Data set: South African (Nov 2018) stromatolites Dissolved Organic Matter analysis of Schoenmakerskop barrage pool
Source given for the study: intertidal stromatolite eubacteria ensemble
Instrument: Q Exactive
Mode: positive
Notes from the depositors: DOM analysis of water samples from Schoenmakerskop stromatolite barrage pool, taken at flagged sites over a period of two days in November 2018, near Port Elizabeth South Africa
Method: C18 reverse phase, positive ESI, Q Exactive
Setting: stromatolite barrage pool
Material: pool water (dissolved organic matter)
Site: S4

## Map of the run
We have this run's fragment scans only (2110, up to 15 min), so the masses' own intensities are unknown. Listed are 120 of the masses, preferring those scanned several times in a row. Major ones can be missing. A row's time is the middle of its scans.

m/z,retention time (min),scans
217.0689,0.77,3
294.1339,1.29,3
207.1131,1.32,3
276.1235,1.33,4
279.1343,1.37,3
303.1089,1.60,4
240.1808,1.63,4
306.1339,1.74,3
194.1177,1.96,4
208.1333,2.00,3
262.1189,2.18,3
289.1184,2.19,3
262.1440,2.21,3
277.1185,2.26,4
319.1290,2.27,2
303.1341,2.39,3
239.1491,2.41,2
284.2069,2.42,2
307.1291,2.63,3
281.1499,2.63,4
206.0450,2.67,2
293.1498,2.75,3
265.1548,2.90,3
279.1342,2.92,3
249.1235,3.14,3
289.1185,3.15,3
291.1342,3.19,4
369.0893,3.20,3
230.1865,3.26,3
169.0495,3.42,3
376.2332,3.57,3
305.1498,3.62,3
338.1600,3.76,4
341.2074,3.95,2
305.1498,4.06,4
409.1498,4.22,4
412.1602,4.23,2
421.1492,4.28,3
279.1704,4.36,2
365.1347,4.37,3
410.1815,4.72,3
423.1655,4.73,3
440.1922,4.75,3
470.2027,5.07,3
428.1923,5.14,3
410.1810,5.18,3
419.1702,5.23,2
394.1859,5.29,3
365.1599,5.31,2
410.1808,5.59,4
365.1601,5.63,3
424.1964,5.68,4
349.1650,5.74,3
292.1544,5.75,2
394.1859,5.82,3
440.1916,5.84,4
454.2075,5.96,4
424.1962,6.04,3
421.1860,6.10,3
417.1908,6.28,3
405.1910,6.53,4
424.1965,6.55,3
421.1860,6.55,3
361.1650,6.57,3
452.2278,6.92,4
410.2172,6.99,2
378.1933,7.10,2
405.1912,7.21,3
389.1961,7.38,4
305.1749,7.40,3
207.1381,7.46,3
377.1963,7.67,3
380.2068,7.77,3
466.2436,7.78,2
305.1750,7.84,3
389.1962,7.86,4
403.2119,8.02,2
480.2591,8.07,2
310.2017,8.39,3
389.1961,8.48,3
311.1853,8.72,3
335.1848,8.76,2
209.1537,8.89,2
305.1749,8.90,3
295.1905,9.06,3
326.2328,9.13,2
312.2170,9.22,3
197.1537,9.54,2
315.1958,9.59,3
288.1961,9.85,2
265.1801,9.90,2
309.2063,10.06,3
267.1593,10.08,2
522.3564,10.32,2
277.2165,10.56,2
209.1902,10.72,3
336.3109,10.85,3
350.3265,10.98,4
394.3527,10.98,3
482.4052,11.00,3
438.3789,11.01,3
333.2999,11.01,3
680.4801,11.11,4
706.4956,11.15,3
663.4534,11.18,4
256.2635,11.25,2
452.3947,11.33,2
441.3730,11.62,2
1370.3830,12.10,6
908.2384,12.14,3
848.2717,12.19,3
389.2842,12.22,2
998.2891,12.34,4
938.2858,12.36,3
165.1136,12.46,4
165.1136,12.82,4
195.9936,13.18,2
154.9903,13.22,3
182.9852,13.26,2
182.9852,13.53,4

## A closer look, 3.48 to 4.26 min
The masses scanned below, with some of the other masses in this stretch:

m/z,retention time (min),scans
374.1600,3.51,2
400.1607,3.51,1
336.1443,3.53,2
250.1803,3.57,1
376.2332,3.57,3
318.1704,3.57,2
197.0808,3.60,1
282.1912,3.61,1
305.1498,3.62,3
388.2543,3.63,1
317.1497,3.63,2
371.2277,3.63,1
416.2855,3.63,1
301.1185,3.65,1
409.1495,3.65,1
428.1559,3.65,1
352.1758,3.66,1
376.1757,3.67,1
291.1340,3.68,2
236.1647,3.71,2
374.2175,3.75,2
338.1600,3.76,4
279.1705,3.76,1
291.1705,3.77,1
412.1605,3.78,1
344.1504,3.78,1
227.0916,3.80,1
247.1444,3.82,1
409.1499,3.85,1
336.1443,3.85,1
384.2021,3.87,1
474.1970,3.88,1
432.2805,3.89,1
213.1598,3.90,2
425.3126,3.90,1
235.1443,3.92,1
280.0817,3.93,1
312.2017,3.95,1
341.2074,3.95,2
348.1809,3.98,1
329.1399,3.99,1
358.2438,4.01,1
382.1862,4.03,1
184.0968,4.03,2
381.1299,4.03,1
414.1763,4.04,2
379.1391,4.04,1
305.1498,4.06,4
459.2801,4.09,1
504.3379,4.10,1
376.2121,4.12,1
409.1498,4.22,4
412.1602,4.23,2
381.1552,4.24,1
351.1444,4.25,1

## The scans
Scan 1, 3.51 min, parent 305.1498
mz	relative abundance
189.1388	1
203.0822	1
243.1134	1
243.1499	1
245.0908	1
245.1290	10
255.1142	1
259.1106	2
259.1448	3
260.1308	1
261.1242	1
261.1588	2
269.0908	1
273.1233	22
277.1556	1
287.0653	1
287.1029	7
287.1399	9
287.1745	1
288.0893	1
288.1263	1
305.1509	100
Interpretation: Ion formula C16H21N2O4+; adduct and structure open. Confidence 0.99.
Fragment ions:
  305.1509: C16H21N2O4+ (precursor)
  287.1399: C16H19N2O3+ (H2O lost)
  277.1556: C15H21N2O3+ (CO lost)
  273.1233: C15H17N2O3+ (CH4O lost)
  261.1588: C15H21N2O2+ (CO2 lost)
  261.1242: C14H17N2O3+ (C2H4O lost)
  259.1448: C15H19N2O2+ (CH2O2 lost)
  245.1290: C14H17N2O2+ (C2H4O2 lost)
  243.1499: C15H19N2O+ (CH2O3 lost)
  243.1134: C14H15N2O2+ (C2H6O2 lost)
  203.0822: C11H11N2O2+
  189.1388: C12H17N2+

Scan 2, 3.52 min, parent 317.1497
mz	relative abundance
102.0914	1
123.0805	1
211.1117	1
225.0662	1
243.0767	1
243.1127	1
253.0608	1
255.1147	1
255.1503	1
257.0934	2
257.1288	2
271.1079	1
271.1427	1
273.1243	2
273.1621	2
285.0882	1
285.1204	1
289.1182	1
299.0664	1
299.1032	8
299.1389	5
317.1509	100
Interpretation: Ion formula C17H21N2O4+; adduct and structure open. A better scan would help confirm this.

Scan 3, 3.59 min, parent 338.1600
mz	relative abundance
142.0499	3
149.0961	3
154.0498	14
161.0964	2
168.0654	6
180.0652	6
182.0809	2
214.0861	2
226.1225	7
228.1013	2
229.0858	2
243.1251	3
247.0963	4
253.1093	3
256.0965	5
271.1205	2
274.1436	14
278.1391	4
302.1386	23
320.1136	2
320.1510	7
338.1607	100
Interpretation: C17H24NO6+; most likely C17H23NO6 as [M+H]+. No structure assigned. Confidence 0.88.
Fragment ions:
  338.1607: C17H24NO6+ (precursor)
  302.1386: C17H20NO4+ (2 H2O lost)
  278.1391: C15H20NO4+ (C2H4O2 lost)
  274.1436: C16H20NO3+ (CH2O2 + H2O lost)
  256.0965: C15H14NO3+
  253.1093: C16H15NO2+•
  247.0963: C14H15O4+ (C3H9NO2 lost)
  243.1251: C15H17NO2+•
  229.0858: C14H13O3+
  228.1013: C14H14NO2+
  226.1225: C15H16NO+
  182.0809: C9H12NO3+
  180.0652: C9H10NO3+
  168.0654: C8H10NO3+
  161.0964: C11H13O+
  154.0498: C7H8NO3+
  149.0961: C10H13O+
  142.0499: C6H8NO3+

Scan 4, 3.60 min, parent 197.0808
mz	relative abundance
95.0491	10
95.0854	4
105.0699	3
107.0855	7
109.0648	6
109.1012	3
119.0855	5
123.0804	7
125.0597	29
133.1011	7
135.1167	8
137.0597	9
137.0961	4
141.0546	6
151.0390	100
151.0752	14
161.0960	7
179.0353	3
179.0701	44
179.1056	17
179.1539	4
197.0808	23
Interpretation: Tentatively beta-Hydroxypropiovanillone, COc1cc(C(=O)CCO)ccc1O (C10H12O4, [M+H]+). Confidence 0.56. Class: Organooxygen compounds.
Chance of each structure for C10H12O4 [M+H]+:
  0.56 beta-Hydroxypropiovanillone, COc1cc(C(=O)CCO)ccc1O
  0.03 3-hydroxy-1-(3-hydroxy-4-methoxyphenyl)propan-1-one, COc1ccc(C(=O)CCO)cc1O
  0.41 none of these
Fragment ions:
  197.0808: C10H13O4+ (precursor)
  179.0701: C10H11O3+ (H2O lost)
  151.0752: C9H11O2+ (CH2O2 lost)
  151.0390: C8H7O3+ (C2H6O lost)
  141.0546: C7H9O3+ (C3H4O lost)
  137.0597: C8H9O2+ (C2H4O2 lost)
  125.0597: C7H9O2+ (C3H4O2 lost)
  119.0855: C9H11+ (CH2O4 lost)
  109.0648: C7H9O+ (C3H4O3 lost)
  107.0855: C8H11+ (C2H2O4 lost)
  95.0854: C7H11+
  95.0491: C6H7O+

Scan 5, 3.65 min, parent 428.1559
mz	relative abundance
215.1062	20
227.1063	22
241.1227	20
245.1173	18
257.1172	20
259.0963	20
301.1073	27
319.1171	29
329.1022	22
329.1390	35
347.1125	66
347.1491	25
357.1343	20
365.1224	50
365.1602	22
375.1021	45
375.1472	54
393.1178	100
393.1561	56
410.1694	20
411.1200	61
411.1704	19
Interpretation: C19H26NO10+; most likely C19H22O10 as [M+NH4]+. No structure assigned. Confidence 0.87.
Fragment ions:
  393.1178: C19H21O9+ (H2O + NH3 lost)
  365.1224: C18H21O8+ (CH5NO2 lost)
  347.1125: C18H19O7+
  329.1022: C18H17O6+
  319.1171: C17H19O6+
  301.1073: C17H17O5+
  259.0963: C15H15O4+
  257.1172: C16H17O3+
  245.1173: C15H17O3+
  241.1227: C16H17O2+
  227.1063: C15H15O2+
  215.1062: C14H15O2+

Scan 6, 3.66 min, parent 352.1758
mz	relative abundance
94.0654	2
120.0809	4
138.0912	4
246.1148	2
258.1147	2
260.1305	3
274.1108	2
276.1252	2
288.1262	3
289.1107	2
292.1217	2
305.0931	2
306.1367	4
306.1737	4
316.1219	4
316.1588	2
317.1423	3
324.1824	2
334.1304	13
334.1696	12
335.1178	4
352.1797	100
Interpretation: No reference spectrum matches. No confident formula. Small ions: 138.0912 C8H12NO+, 120.0809 C8H10N+, 94.0654 C6H8N+. Often a marker: 120.0809 (phenylalanine immonium); isomers are possible.

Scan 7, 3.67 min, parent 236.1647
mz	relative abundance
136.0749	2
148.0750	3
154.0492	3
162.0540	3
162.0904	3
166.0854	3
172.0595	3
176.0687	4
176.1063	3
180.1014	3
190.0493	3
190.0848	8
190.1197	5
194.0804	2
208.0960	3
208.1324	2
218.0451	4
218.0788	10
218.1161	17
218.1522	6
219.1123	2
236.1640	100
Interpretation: Tentative composition C14H22NO2+.

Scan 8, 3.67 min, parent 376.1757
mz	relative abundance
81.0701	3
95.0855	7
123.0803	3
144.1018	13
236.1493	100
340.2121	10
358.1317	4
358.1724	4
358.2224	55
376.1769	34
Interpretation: Tentative composition C20H26NO6+.

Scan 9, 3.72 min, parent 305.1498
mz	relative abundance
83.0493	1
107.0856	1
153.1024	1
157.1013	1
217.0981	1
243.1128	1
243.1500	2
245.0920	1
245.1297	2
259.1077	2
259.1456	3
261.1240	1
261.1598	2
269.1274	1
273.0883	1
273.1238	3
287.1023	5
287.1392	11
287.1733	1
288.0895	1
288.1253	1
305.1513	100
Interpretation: Ion formula C16H21N2O4+; adduct and structure open. Confidence 0.97.
Fragment ions:
  305.1513: C16H21N2O4+ (precursor)
  287.1392: C16H19N2O3+ (H2O lost)
  273.1238: C15H17N2O3+ (CH4O lost)
  261.1598: C15H21N2O2+ (CO2 lost)
  261.1240: C14H17N2O3+ (C2H4O lost)
  259.1077: C14H15N2O3+ (C2H6O lost)
  245.0920: C13H13N2O3+ (C3H8O lost)
  243.1500: C15H19N2O+ (CH2O3 lost)
  243.1128: C14H15N2O2+ (C2H6O2 lost)
  217.0981: C12H13N2O2+ (C4H8O2 lost)
  157.1013: C12H13+
  153.1024: C8H13N2O+
  107.0856: C8H11+
  83.0493: C5H7O+

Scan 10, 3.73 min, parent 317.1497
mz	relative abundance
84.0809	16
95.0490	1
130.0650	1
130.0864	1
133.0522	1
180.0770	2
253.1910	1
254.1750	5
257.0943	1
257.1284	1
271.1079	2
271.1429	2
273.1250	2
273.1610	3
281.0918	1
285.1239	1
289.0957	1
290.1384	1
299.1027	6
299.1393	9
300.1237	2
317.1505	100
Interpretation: Ion formula C17H21N2O4+; adduct and structure open. Confidence 0.95.
Fragment ions:
  317.1505: C17H21N2O4+ (precursor)
  300.1237: C17H18NO4+ (NH3 lost)
  299.1393: C17H19N2O3+ (H2O lost)
  290.1384: C16H20NO4+ (HCN lost)
  285.1239: C16H17N2O3+ (CH4O lost)
  271.1079: C15H15N2O3+ (C2H6O lost)
  257.1284: C15H17N2O2+ (C2H4O2 lost)
  130.0864: C6H12NO2+
  130.0650: C9H8N+
  95.0490: C6H7O+
  84.0809: C5H10N+

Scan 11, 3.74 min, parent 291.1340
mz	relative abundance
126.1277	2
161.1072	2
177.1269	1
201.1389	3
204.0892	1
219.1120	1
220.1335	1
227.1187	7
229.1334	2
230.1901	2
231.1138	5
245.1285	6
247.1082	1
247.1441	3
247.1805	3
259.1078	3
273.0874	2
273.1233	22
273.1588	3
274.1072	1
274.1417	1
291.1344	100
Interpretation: Ion formula C15H19N2O4+; adduct and structure open. Confidence 0.99.
Fragment ions:
  291.1344: C15H19N2O4+ (precursor)
  274.1072: C15H16NO4+ (NH3 lost)
  273.1233: C15H17N2O3+ (H2O lost)
  259.1078: C14H15N2O3+ (CH4O lost)
  247.1441: C14H19N2O2+ (CO2 lost)
  247.1082: C13H15N2O3+ (C2H4O lost)
  245.1285: C14H17N2O2+ (CH2O2 lost)
  231.1138: C13H15N2O2+ (C2H4O2 lost)
  229.1334: C14H17N2O+ (CH2O3 lost)
  227.1187: C14H15N2O+ (CH2O2 + H2O lost)
  220.1335: C13H18NO2+ (C2HNO2 lost)
  219.1120: C12H15N2O2+ (C3H4O2 lost)
  201.1389: C13H17N2+ (C2H2O4 lost)
  177.1269: C12H17O+
  161.1072: C10H13N2+

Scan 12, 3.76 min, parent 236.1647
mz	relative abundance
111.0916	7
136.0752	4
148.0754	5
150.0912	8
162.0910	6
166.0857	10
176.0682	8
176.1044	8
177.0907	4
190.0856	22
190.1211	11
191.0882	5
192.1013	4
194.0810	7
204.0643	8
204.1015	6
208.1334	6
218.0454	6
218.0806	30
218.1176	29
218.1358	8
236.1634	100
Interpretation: Tentative composition C14H22NO2+.

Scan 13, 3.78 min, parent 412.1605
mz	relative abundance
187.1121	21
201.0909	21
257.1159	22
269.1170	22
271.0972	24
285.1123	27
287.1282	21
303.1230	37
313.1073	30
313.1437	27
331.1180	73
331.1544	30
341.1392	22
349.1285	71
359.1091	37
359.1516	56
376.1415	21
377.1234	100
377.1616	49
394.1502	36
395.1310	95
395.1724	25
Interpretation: Ion formula C19H26NO9+; adduct and structure open. Confidence 0.99.
Fragment ions:
  394.1502: C19H24NO8+ (H2O lost)
  377.1234: C19H21O8+ (H2O + NH3 lost)
  349.1285: C18H21O7+ (CH5NO2 lost)
  331.1180: C18H19O6+
  313.1073: C18H17O5+
  303.1230: C17H19O5+
  287.1282: C17H19O4+
  285.1123: C17H17O4+
  271.0972: C16H15O4+
  269.1170: C17H17O3+
  201.0909: C13H13O2+
  187.1121: C13H15O+

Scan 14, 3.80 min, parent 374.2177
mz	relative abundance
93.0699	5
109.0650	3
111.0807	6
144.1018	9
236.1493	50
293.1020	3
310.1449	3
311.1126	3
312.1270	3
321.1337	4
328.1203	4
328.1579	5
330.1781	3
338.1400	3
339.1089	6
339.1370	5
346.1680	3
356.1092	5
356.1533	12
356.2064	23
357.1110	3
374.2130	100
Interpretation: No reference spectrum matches. Candidate ion formulas, none certain: C18H32NO7+, score 0.86. If right, neutral C18H31NO7, [M+H]+. Under C18H32NO7+: fragment formulas: 356.2064 C18H30NO6+, 236.1493 C10H22NO5+, 144.1018 C7H14NO2+, 111.0807 C7H11O+, 109.0650 C7H9O+, 93.0699 C7H9+. Mass differences fit H2O to 356.2064.

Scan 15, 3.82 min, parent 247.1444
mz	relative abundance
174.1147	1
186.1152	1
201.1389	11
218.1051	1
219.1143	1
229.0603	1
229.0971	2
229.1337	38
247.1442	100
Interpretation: Ion formula C14H19N2O2+; adduct and structure open. Confidence 1.00.
Fragment ions:
  247.1442: C14H19N2O2+ (precursor)
  229.1337: C14H17N2O+ (H2O lost)
  201.1389: C13H17N2+ (CH2O2 lost)

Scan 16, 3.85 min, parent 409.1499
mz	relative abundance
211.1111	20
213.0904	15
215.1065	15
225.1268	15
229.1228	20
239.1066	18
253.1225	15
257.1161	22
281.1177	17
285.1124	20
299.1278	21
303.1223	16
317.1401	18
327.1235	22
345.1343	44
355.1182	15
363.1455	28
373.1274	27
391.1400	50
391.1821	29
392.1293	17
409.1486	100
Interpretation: [M+H]+ of C20H24O9; a weak lead is Eurycomanone, C=C1C(O)C2(O)OCC34C(CC5C(C)=CC(=O)C(O)C5(C)C23)OC(=O)C(O)C14O or something close to it. Confidence 0.66.
Chance of each structure for C20H24O9 [M+H]+:
  0.30 Eurycomanone, C=C1C(O)C2(O)OCC34C(CC5C(C)=CC(=O)C(O)C5(C)C23)OC(=O)C(O)C14O
  0.04 CC1=CC(=O)C(O)C2(C)C1CC1OC(=O)C(O)C3(O)C(C)C4(O)C(=O)OCC13C42
  0.04 CC1C(=O)OC2CC34C5OC(=O)C3(OC3OC(=O)C(O)C34C(C(C)(C)C)C5O)C21
  0.03 CC1C(=O)OC2C(O)C34C5CC(C(C)(C)C)C36CC(=O)OC6OC4(C(=O)O5)C12O
  0.59 none of these
Fragment ions:
  409.1486: C20H25O9+ (precursor)
  391.1400: C20H23O8+ (H2O lost)
  373.1274: C20H21O7+ (2 H2O lost)
  355.1182: C20H19O6+ (3 H2O lost)
  345.1343: C19H21O6+ (CH2O2 + H2O lost)
  327.1235: C19H19O5+
  303.1223: C17H19O5+
  299.1278: C18H19O4+
  285.1124: C17H17O4+
  281.1177: C18H17O3+
  253.1225: C17H17O2+
  239.1066: C16H15O2+
  229.1228: C15H17O2+
  225.1268: C16H17O+
  215.1065: C14H15O2+
  213.0904: C14H13O2+
  211.1111: C15H15O+

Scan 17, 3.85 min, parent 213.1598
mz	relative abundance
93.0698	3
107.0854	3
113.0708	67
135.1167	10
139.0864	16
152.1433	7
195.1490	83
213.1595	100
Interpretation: Ion formula C11H21N2O2+; adduct and structure open. Confidence 1.00.
Fragment ions:
  213.1595: C11H21N2O2+ (precursor)
  195.1490: C11H19N2O+ (H2O lost)
  152.1433: C10H18N+ (CH3NO2 lost)
  139.0864: C7H11N2O+ (C4H10O lost)
  135.1167: C10H15+ (CH6N2O2 lost)
  113.0708: C5H9N2O+

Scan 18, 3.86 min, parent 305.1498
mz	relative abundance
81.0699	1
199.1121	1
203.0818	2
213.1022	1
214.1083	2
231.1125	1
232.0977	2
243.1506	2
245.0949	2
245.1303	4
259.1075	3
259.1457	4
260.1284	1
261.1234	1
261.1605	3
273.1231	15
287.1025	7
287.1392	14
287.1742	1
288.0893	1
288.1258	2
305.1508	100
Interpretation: Ion formula C16H21N2O4+; adduct and structure open. Confidence 0.99.
Fragment ions:
  305.1508: C16H21N2O4+ (precursor)
  287.1392: C16H19N2O3+ (H2O lost)
  273.1231: C15H17N2O3+ (CH4O lost)
  261.1605: C15H21N2O2+ (CO2 lost)
  261.1234: C14H17N2O3+ (C2H4O lost)
  260.1284: C15H18NO3+ (CH3NO lost)
  259.1075: C14H15N2O3+ (C2H6O lost)
  232.0977: C13H14NO3+ (C3H7NO lost)
  231.1125: C13H15N2O2+ (C3H6O2 lost)
  214.1083: C10H16NO4+ (C6H5N lost)
  213.1022: C13H13N2O+ (C3H8O3 lost)
  203.0818: C11H11N2O2+
  199.1121: C14H15O+
  81.0699: C6H9+

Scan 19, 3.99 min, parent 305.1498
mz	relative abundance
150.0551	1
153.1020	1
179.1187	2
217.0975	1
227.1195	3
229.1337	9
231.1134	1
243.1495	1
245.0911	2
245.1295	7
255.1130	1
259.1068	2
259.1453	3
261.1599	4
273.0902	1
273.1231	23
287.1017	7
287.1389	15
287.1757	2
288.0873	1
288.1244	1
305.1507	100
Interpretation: Ion formula C16H21N2O4+; adduct and structure open. Confidence 0.99.
Fragment ions:
  305.1507: C16H21N2O4+ (precursor)
  287.1389: C16H19N2O3+ (H2O lost)
  273.1231: C15H17N2O3+ (CH4O lost)
  261.1599: C15H21N2O2+ (CO2 lost)
  259.1068: C14H15N2O3+ (C2H6O lost)
  255.1130: C15H15N2O2+
  245.1295: C14H17N2O2+ (C2H4O2 lost)
  245.0911: C13H13N2O3+ (C3H8O lost)
  243.1495: C15H19N2O+ (CH2O3 lost)
  231.1134: C13H15N2O2+ (C3H6O2 lost)
  229.1337: C14H17N2O+ (C2H4O3 lost)
  217.0975: C12H13N2O2+ (C4H8O2 lost)
  179.1187: C10H15N2O+
  153.1020: C8H13N2O+
  150.0551: C8H8NO2+

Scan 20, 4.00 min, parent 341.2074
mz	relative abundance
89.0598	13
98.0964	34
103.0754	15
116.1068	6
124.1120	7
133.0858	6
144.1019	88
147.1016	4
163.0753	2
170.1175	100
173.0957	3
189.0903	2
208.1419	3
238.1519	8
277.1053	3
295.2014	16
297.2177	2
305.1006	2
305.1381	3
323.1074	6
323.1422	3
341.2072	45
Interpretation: [M+H]+ of C17H28N2O5: Perindoprilat, CCCC(NC(C)C(=O)N1C(C(=O)O)CC2CCCCC21)C(=O)O, or an isomer much like it. Confidence 0.94. Class: Carboxylic acids and derivatives.
Fragment ions:
  341.2072: C17H29N2O5+ (precursor)
  295.2014: C16H27N2O3+ (CH2O2 lost)
  170.1175: C9H16NO2+
  144.1019: C7H14NO2+
  124.1120: C8H14N+
  116.1068: C6H14NO+
  103.0754: C5H11O2+
  98.0964: C6H12N+

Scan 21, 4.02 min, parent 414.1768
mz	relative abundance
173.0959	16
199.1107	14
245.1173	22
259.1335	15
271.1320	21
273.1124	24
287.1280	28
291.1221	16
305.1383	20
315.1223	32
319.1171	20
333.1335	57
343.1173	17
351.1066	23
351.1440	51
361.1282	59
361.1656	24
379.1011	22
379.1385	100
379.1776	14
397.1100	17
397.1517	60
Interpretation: C19H28NO9+; most likely C19H24O9 as [M+NH4]+. No structure assigned. Confidence 0.95.
Fragment ions:
  379.1385: C19H23O8+ (H2O + NH3 lost)
  361.1282: C19H21O7+ (2 H2O + NH3 lost)
  351.1440: C18H23O7+ (CH5NO2 lost)
  351.1066: C17H19O8+
  343.1173: C19H19O6+
  333.1335: C18H21O6+
  319.1171: C17H19O6+
  315.1223: C18H19O5+
  305.1383: C17H21O5+
  291.1221: C16H19O5+
  287.1280: C17H19O4+
  273.1124: C16H17O4+
  271.1320: C17H19O3+
  259.1335: C16H19O3+
  245.1173: C15H17O3+
  173.0959: C12H13O+

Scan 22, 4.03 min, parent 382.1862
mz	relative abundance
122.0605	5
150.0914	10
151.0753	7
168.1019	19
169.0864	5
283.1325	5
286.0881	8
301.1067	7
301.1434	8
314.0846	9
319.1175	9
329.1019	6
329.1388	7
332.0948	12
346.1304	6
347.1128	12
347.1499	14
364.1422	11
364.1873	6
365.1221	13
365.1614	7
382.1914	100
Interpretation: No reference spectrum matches. No confident formula. Mass differences fit H2O + NH3 to 347.1499. Small ions: 169.0864 C9H13O3+, 150.0914 C9H12NO+, 122.0605 C7H8NO+.

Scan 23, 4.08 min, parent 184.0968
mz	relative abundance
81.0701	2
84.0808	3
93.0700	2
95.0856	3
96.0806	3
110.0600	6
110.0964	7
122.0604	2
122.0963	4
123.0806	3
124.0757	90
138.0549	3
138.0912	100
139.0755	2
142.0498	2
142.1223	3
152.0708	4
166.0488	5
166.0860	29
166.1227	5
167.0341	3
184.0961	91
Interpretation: Ion formula C9H14NO3+; adduct and structure open. Confidence 1.00.
Fragment ions:
  184.0961: C9H14NO3+ (precursor)
  166.0860: C9H12NO2+ (H2O lost)
  152.0708: C8H10NO2+ (CH4O lost)
  138.0912: C8H12NO+ (CH2O2 lost)
  124.0757: C7H10NO+ (C2H4O2 lost)
  110.0964: C7H12N+ (C2H2O3 lost)
  110.0600: C6H8NO+ (C3H6O2 lost)

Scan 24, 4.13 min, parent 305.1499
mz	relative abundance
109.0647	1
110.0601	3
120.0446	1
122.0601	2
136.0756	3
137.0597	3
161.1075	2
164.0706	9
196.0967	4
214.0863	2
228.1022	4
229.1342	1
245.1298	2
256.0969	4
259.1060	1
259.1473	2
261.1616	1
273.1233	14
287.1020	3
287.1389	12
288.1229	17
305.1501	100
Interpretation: Ion formula C16H21N2O4+; adduct and structure open. Confidence 0.98.
Fragment ions:
  305.1501: C16H21N2O4+ (precursor)
  288.1229: C16H18NO4+ (NH3 lost)
  287.1389: C16H19N2O3+ (H2O lost)
  273.1233: C15H17N2O3+ (CH4O lost)
  256.0969: C15H14NO3+
  229.1342: C14H17N2O+ (C2H4O3 lost)
  228.1022: C14H14NO2+ (C2H7NO2 lost)
  214.0863: C13H12NO2+ (C3H9NO2 lost)
  196.0967: C10H14NO3+
  164.0706: C9H10NO2+
  161.1075: C10H13N2+
  137.0597: C8H9O2+
  136.0756: C8H10NO+
  122.0601: C7H8NO+
  120.0446: C7H6NO+
  110.0601: C6H8NO+
  109.0647: C7H9O+

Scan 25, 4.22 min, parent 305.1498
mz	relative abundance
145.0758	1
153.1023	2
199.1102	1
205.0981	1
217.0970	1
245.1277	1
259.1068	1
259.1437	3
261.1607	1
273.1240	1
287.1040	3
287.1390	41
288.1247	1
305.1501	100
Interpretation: Ion formula C16H21N2O4+; adduct and structure open. Confidence 0.99.
Chance of each structure for C16H20N2O4 [M+H]+:
  0.08 CC1CC2OC(=O)C3(CCN=N3)C2C(O)C2(C)C(=O)C=CC12
  0.05 CCC1C(=O)NC(C=C2NC(=O)C(CCC(=O)O)=C2C)=C1C
  0.04 CCC1=C(C=C2NC(=O)C(CCC(=O)O)=C2C)NC(=O)C1C
  0.83 none of these
Fragment ions:
  305.1501: C16H21N2O4+ (precursor)
  287.1390: C16H19N2O3+ (H2O lost)
  259.1437: C15H19N2O2+ (CH2O2 lost)
  153.1023: C8H13N2O+

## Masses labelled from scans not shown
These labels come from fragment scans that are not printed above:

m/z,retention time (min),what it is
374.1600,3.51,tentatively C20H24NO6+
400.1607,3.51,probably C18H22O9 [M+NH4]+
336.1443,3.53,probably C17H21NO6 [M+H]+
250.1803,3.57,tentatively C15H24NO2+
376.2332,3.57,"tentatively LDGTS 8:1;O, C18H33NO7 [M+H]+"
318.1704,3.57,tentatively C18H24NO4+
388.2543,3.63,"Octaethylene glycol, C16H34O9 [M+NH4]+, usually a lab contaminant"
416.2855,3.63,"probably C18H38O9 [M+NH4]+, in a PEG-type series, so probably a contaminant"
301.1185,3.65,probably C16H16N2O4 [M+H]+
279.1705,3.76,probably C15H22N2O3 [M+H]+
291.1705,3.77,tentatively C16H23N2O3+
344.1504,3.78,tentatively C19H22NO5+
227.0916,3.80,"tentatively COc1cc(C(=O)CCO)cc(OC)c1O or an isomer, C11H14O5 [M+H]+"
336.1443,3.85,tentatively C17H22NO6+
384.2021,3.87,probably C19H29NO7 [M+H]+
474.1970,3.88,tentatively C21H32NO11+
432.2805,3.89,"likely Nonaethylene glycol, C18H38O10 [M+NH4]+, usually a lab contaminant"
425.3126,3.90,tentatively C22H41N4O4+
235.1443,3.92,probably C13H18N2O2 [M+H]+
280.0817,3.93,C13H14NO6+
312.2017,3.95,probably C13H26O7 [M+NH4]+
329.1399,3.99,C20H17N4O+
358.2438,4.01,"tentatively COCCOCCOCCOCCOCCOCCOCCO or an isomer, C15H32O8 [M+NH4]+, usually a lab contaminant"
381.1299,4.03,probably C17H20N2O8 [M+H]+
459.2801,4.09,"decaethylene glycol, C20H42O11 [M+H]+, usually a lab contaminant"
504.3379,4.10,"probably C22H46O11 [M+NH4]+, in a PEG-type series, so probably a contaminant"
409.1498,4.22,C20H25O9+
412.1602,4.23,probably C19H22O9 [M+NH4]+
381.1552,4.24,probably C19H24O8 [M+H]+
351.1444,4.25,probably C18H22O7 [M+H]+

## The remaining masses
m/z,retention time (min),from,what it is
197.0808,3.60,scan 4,"tentatively beta-Hydroxypropiovanillone, C10H12O4 [M+H]+"
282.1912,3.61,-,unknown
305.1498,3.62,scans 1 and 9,C16H21N2O4+
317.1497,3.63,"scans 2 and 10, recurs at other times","probably C17H21N2O4+ (perhaps background, or a peak's tail)"
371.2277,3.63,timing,"probably [M+H]+ of the molecule that gives 388.2543 (Octaethylene glycol), usually a lab contaminant"
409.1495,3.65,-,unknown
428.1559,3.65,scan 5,probably C19H22O10 [M+NH4]+
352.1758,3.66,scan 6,unknown
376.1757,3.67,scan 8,tentatively C20H26NO6+
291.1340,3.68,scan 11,C15H19N2O4+
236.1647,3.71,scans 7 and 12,tentatively C14H22NO2+
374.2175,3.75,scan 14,unknown
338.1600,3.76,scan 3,probably C17H23NO6 [M+H]+
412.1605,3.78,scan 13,C19H26NO9+
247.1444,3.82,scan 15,C14H19N2O2+
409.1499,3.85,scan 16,"tentatively Eurycomanone or an isomer, C20H24O9 [M+H]+"
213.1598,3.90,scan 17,C11H21N2O2+
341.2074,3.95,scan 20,"Perindoprilat or an isomer, C17H28N2O5 [M+H]+"
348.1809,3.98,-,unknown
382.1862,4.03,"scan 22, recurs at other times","unknown (perhaps background, or a peak's tail)"
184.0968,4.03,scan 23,C9H14NO3+
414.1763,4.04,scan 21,probably C19H24O9 [M+NH4]+
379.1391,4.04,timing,probably [M+H-H2O]+ of the molecule that gives 414.1763 (C19H24O9)
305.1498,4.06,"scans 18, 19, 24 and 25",C16H21N2O4+
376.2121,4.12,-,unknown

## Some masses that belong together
- At 3.63 min, 2 masses probably come from one molecule, Octaethylene glycol (C16H34O9), usually a lab contaminant: 388.2543 [M+NH4]+ and 371.2277 [M+H]+.
- At 4.04 min, 2 masses probably come from one molecule, C19H24O9: 414.1763 [M+NH4]+ and 379.1391 [M+H-H2O]+.